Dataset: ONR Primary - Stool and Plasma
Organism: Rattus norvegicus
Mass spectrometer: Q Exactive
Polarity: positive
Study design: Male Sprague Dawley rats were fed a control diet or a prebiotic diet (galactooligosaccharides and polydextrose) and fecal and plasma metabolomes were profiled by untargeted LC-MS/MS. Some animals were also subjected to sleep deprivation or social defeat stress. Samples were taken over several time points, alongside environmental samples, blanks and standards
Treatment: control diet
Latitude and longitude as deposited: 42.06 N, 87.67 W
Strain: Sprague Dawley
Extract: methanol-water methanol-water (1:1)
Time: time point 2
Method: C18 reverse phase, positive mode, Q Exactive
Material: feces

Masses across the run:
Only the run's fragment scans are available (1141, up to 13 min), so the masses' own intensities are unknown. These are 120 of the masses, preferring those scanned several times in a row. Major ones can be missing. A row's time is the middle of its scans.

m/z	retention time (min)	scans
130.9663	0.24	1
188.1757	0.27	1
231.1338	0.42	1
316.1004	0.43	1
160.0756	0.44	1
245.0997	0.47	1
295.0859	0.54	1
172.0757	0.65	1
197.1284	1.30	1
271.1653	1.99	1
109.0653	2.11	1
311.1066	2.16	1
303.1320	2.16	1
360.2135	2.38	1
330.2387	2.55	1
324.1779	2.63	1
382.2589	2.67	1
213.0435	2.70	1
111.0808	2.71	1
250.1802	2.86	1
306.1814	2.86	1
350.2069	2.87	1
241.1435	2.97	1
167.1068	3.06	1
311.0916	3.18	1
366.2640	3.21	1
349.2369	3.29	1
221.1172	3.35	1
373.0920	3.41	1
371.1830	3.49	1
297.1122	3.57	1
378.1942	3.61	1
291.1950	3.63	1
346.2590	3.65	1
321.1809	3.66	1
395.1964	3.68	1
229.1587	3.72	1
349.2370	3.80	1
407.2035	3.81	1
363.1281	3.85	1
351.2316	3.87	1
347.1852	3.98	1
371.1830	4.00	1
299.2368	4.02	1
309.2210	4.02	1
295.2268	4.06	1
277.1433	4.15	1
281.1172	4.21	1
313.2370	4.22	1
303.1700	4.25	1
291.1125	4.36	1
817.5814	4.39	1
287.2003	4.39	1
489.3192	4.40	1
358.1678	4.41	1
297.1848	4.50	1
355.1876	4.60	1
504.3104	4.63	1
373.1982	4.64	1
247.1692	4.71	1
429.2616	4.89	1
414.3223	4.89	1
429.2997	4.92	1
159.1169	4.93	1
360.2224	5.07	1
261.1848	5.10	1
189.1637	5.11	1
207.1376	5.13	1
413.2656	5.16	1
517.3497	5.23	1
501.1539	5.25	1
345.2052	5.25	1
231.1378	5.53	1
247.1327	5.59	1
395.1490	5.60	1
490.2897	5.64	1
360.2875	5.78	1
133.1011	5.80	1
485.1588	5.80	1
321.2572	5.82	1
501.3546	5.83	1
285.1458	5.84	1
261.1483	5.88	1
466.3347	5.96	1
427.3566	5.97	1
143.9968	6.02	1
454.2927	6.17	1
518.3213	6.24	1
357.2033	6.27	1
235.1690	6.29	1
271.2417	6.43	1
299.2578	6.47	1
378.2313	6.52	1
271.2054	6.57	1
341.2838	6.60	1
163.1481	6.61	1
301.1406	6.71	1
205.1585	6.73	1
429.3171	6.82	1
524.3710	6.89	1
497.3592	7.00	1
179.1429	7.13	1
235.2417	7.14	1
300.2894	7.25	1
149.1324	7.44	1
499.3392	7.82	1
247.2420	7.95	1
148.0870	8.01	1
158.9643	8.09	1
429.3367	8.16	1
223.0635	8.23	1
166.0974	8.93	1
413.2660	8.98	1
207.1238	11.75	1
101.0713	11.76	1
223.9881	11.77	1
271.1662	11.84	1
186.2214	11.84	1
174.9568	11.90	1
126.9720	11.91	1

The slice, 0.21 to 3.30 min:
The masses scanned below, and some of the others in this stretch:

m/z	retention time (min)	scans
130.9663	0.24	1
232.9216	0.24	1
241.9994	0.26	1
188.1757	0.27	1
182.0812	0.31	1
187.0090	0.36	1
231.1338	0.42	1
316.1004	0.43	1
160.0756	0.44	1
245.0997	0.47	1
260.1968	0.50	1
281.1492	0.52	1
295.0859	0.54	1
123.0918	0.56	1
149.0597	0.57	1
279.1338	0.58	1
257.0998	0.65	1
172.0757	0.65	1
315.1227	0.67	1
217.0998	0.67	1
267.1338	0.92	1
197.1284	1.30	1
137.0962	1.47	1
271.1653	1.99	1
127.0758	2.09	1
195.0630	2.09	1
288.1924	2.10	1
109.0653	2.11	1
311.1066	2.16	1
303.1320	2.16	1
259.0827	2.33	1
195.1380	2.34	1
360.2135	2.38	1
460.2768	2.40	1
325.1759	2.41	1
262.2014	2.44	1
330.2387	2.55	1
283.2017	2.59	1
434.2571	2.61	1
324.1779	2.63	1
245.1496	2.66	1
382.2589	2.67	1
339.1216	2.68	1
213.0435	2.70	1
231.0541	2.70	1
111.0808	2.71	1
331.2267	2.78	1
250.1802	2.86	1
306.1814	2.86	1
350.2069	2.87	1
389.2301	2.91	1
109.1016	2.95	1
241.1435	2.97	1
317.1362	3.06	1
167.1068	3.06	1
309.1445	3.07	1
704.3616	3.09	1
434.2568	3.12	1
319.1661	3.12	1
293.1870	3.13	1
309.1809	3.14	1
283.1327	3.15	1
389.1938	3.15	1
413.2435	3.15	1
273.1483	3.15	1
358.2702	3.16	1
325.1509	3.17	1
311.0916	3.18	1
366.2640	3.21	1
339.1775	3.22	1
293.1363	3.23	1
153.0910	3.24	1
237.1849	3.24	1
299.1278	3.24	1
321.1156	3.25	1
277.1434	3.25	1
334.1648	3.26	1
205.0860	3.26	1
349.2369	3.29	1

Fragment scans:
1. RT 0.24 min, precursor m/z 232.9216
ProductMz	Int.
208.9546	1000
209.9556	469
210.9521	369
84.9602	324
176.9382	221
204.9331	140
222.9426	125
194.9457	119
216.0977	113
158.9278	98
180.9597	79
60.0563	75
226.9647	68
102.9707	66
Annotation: Likely inorganic or metal-containing ion. Confidence 0.65.

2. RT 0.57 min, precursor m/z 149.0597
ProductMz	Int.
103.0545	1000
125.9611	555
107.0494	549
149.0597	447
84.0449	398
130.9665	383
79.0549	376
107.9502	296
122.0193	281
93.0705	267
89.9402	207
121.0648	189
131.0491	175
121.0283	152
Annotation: Losses from the precursor: H2O to 131.0491, CO to 121.0648, C2H2O to 107.0494, CH2O2 to 103.0545. Assigned product ions: 107.0494 C7H7O+, 103.0545 C8H7+, 79.0549 C6H7+. C9H9O2+; most likely C9H8O2 as [M+H]+. No structure assigned. Confidence 0.85.

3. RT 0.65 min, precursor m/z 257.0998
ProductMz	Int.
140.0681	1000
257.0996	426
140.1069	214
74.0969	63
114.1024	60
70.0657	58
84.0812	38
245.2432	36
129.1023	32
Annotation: Low-mass fragments fit 114.1024 C5H12N3+, 74.0969 C4H12N+, 70.0657 C4H8N+.

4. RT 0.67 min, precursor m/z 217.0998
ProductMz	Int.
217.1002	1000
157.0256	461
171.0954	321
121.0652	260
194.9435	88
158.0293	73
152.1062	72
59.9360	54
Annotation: Losses from the precursor: CH2O2 to 171.0954.

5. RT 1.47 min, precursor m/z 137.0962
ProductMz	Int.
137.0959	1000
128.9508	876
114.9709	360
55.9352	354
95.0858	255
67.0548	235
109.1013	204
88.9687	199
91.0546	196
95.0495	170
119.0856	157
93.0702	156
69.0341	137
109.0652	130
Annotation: Losses from the precursor: CO to 109.1013, C2H2O to 95.0858, C3H6 to 95.0495, C2H6O to 91.0546. Ion formula C9H13O+; adduct and structure open.

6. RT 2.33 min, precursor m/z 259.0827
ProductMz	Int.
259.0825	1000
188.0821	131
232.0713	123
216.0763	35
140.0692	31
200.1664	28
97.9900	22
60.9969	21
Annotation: C12H11N4O3+; most likely C12H10N4O3 as [M+H]+. No structure assigned. Confidence 0.94. Class: Pteridines and derivatives.
Possible structures for C12H10N4O3 [M+H]+ (probability): 8-methoxy-7-methyl-1H-benzo[g]pteridine-2,4-dione, COc1cc2nc3[nH]c(=O)[nH]c(=O)c3nc2cc1C: 0.09 | 11-hydroxylumichrome, Cc1cc2nc3[nH]c(=O)[nH]c(=O)c3nc2cc1CO: 0.07 | something else: 0.84

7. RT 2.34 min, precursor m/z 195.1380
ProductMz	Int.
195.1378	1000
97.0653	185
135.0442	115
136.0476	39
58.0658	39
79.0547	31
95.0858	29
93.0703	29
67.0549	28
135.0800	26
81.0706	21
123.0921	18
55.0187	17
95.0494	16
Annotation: Fragments: 97.0653 C6H9O+, 79.0547 C6H7+. C12H19O2+; most likely C12H18O2 as [M+H]+. No structure assigned. Confidence 0.90.

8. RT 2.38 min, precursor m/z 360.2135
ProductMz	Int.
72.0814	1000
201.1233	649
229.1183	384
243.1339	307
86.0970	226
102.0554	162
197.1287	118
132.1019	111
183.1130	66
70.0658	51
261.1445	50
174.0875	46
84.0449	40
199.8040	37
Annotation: C16H30N3O6+; most likely C16H29N3O6 as [M+H]+. No structure assigned. Confidence 0.99.

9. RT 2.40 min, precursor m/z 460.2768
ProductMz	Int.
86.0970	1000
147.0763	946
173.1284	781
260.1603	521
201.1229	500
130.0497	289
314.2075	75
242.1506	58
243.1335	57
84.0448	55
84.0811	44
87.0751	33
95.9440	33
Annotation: C20H38N5O7+; most likely C20H37N5O7 as [M+H]+. No structure assigned. Confidence 1.00.

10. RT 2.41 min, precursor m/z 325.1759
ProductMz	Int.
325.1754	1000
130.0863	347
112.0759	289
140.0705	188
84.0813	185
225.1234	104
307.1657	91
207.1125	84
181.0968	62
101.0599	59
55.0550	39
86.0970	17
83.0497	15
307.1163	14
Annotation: Peaks explained: 130.0863 C6H12NO2+, 112.0759 C6H10NO+. Tentative composition C16H25N2O5+. Confidence 0.63.

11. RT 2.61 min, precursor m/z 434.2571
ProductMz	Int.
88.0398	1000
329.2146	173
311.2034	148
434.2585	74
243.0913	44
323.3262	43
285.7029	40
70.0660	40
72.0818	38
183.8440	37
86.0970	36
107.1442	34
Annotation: Low-mass fragments fit 88.0398 C3H6NO2+. Tentative formulas, best first: C21H40NO6S+, score 0.28.

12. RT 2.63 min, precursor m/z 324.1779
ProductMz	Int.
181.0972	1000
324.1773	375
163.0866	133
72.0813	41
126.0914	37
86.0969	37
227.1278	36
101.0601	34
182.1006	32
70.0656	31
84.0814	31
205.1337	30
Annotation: Ion formula C15H27NNaO5+; adduct and structure open. This ion alone may not settle the call.

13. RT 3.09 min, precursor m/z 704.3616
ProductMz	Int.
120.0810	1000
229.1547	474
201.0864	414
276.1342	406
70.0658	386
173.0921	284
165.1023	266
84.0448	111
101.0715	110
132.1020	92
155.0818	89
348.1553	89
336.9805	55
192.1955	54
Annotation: Ion formula C33H50N7O10+; adduct and structure open. Confidence 0.96. Class: Polypeptides.

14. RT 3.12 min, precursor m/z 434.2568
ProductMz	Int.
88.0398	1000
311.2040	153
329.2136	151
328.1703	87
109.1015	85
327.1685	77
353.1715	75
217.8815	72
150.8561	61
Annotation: Low-mass fragments fit 109.1015 C8H13+, 88.0398 C3H6NO2+. Tentative formulas, best first: C21H40NO6S+, score 0.23.

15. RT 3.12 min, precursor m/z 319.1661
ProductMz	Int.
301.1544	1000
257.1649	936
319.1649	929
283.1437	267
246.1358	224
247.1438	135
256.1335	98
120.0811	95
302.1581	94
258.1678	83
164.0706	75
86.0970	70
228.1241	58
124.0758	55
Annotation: C17H23N2O4+; most likely C17H22N2O4 as [M+H]+. No structure assigned. Confidence 0.89.

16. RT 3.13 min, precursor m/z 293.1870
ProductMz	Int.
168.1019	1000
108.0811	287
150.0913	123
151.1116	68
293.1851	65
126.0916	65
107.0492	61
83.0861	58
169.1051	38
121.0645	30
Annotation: Ion formula C19H26NaO+; adduct and structure open. This ion alone may not settle the call. Much of the strong signal is not assigned to this ion.

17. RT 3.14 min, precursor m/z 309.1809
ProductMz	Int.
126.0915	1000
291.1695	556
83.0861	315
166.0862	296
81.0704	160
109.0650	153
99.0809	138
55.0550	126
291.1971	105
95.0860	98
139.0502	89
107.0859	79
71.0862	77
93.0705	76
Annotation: Low-mass fragments fit 126.0915 C7H12NO+, 109.0650 C7H9O+, 99.0809 C6H11O+, 83.0861 C6H11+, 81.0704 C6H9+.

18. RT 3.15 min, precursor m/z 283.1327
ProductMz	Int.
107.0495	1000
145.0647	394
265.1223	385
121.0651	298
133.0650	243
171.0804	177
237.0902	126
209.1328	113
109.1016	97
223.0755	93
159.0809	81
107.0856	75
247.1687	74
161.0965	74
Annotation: C18H19O3+; most likely C18H18O3 as [M+H]+. No structure assigned. Confidence 0.75.
Possible structures for C18H18O3 [M+H]+ (probability): Oc1ccc(C2Cc3ccc(O)cc3C3COCC23)cc1: 0.06 | Oc1ccc(C2Oc3ccc(O)cc3C3CCCC32)cc1: 0.05 | something else: 0.89

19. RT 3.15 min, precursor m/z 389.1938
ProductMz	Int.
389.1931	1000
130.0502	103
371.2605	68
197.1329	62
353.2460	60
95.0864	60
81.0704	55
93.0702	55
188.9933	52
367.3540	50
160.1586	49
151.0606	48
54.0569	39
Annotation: Tentative composition C20H30NaO6+. A better scan would help confirm this.

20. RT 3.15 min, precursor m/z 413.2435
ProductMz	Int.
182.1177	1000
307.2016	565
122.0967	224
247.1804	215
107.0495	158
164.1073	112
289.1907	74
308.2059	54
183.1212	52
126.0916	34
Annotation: Assigned ions: 307.2016 C17H27N2O3+, 182.1177 C10H16NO2+, 122.0967 C8H12N+. Tentative composition C24H33N2O4+. Confidence 0.79.

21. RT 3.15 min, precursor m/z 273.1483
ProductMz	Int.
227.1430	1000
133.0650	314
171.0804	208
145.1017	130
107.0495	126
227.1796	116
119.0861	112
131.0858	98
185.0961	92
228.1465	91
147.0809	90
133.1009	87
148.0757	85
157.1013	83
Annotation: C17H21O3+; most likely C17H20O3 as [M+H]+. No structure assigned. Confidence 0.82.
Possible structures for C17H20O3 [M+H]+ (probability): CC1(C(=O)O)CCCC2(C)c3ccccc3C(=O)CC12: 0.12 | CC12CCC3c4ccc(O)cc4CCC3C1COC2=O: 0.11 | something else: 0.77

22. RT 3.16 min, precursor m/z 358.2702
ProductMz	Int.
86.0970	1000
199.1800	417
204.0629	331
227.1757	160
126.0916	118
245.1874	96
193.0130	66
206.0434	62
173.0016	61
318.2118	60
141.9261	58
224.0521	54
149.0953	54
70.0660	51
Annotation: Fragments: 199.1800 C11H23N2O+, 86.0970 C5H12N+. C18H36N3O4+; most likely C18H35N3O4 as [M+H]+. No structure assigned. Confidence 0.94.
Possible structures for C18H35N3O4 [M+H]+ (probability): Leu-leu-leu, CC(C)CC(N)C(=O)NC(CC(C)C)C(=O)NC(CC(C)C)C(=O)O: 0.15 | Ile-Ile-Ile, CCC(C)C(N)C(=O)NC(C(=O)NC(C(=O)O)C(C)CC)C(C)CC: 0.04 | something else: 0.81

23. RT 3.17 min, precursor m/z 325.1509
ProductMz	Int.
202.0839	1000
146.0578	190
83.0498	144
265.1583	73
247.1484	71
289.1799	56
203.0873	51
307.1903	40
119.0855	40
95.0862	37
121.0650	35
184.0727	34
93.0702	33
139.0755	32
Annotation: Tentative composition C17H22N2NaO3+. A better scan would help confirm this. Confidence 0.68.

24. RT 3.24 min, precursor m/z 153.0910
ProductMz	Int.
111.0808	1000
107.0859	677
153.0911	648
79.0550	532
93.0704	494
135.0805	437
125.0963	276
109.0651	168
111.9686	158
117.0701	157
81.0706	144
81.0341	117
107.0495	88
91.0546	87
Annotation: Ion formula C9H13O2+; adduct and structure open. Confidence 1.00.

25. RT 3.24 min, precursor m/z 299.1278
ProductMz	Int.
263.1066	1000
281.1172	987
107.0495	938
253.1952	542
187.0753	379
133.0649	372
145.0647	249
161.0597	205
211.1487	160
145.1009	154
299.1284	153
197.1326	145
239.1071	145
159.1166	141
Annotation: The precursor loses H2O (water) to 281.1172, H4O2 (two waters) to 263.1066. Formula C18H18O4, ion [M+H]+. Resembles Enterolactone (O=C1OCC(Cc2cccc(O)c2)C1Cc1cccc(O)c1) but not peak for peak; possibly an isomer. Compound class: Lignans, neolignans and related compounds > Furanoid lignans.

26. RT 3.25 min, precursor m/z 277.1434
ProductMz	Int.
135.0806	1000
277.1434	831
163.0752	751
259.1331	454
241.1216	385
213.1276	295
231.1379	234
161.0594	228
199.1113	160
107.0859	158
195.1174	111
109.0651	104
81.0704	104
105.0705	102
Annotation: Assigned product ions: 259.1331 C16H19O3+, 213.1276 C15H17O+, 163.0752 C10H11O2+, 135.0806 C9H11O+. Ion formula C16H21O4+; adduct and structure open. Confidence 0.99.

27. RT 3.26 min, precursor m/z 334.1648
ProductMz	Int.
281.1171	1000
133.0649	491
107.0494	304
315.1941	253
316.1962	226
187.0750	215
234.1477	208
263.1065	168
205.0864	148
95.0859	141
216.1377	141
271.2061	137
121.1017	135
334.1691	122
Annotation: C18H24NO5+; most likely C18H20O5 as [M+NH4]+. No structure assigned. Confidence 0.93.

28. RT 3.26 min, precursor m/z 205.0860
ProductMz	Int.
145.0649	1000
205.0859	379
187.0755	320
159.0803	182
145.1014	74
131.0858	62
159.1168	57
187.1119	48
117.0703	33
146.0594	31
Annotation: Ion formula C12H13O3+; adduct and structure open. Confidence 1.00.

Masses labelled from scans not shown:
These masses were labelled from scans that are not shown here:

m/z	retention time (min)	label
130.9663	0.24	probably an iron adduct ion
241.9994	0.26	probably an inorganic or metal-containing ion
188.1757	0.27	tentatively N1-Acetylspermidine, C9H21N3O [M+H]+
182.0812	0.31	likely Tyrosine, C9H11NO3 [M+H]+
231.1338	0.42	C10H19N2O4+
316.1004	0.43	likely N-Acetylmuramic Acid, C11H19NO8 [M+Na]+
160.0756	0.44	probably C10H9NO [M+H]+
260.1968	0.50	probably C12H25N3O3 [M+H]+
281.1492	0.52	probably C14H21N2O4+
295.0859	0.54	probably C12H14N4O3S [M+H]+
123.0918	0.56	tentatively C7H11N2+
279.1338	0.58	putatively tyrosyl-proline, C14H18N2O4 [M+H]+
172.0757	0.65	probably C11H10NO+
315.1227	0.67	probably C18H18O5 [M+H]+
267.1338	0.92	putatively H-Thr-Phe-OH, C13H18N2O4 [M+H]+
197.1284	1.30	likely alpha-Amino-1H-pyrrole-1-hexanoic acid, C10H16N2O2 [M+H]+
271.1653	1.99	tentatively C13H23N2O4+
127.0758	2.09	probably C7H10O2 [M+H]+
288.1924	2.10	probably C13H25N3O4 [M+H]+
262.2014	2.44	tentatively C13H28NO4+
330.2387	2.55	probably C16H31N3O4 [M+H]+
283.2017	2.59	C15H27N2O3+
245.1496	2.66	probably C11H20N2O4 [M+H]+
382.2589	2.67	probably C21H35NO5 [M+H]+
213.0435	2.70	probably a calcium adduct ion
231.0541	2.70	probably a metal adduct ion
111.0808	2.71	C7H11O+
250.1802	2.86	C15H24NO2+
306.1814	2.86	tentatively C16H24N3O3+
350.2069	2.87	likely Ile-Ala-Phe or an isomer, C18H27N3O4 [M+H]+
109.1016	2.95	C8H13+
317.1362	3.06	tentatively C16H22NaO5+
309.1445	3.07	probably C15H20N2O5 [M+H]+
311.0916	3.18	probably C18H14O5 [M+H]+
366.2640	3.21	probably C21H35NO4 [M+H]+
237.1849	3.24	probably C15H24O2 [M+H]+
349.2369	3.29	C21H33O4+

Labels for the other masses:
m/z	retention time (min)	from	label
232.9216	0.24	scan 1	probably an inorganic or metal-containing ion
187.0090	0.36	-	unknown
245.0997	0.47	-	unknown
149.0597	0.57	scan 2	probably C9H8O2 [M+H]+
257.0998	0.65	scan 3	unknown
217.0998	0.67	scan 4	unknown
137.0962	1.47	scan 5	probably C9H13O+
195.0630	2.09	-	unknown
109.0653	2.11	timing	probably [M+H-H2O]+ of the molecule that gives 127.0758 (C7H10O2)
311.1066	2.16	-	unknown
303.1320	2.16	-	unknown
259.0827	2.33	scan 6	probably C12H10N4O3 [M+H]+
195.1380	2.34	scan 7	probably C12H18O2 [M+H]+
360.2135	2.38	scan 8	probably C16H29N3O6 [M+H]+
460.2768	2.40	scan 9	probably C20H37N5O7 [M+H]+
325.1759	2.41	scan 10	tentatively C16H25N2O5+
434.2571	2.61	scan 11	unknown
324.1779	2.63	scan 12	probably C15H27NNaO5+
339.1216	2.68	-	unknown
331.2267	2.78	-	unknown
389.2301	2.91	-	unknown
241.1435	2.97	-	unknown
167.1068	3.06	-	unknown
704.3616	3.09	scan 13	C33H50N7O10+
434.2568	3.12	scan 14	unknown
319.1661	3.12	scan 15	probably C17H22N2O4 [M+H]+
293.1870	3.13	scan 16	probably C19H26NaO+ (the spectrum may be mixed)
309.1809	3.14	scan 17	unknown
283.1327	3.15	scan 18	probably C18H18O3 [M+H]+
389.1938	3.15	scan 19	tentatively C20H30NaO6+
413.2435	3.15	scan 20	tentatively C24H33N2O4+
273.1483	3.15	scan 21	probably C17H20O3 [M+H]+
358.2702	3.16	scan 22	probably C18H35N3O4 [M+H]+
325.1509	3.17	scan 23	tentatively C17H22N2NaO3+
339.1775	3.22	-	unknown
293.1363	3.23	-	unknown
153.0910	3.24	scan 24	C9H13O2+
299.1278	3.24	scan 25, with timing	tentatively Enterolactone or an isomer, C18H18O4 [M+H]+, though it may just be [M+H-H2O]+ of the molecule that gives 334.1648 (C18H20O5)
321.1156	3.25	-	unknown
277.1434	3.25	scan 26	C16H21O4+
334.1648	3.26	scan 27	probably C18H20O5 [M+NH4]+
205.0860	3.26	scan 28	C12H13O3+

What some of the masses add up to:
- At 2.09 min, 2 masses probably come from one molecule, C7H10O2: 127.0758 [M+H]+ and 109.0653 [M+H-H2O]+.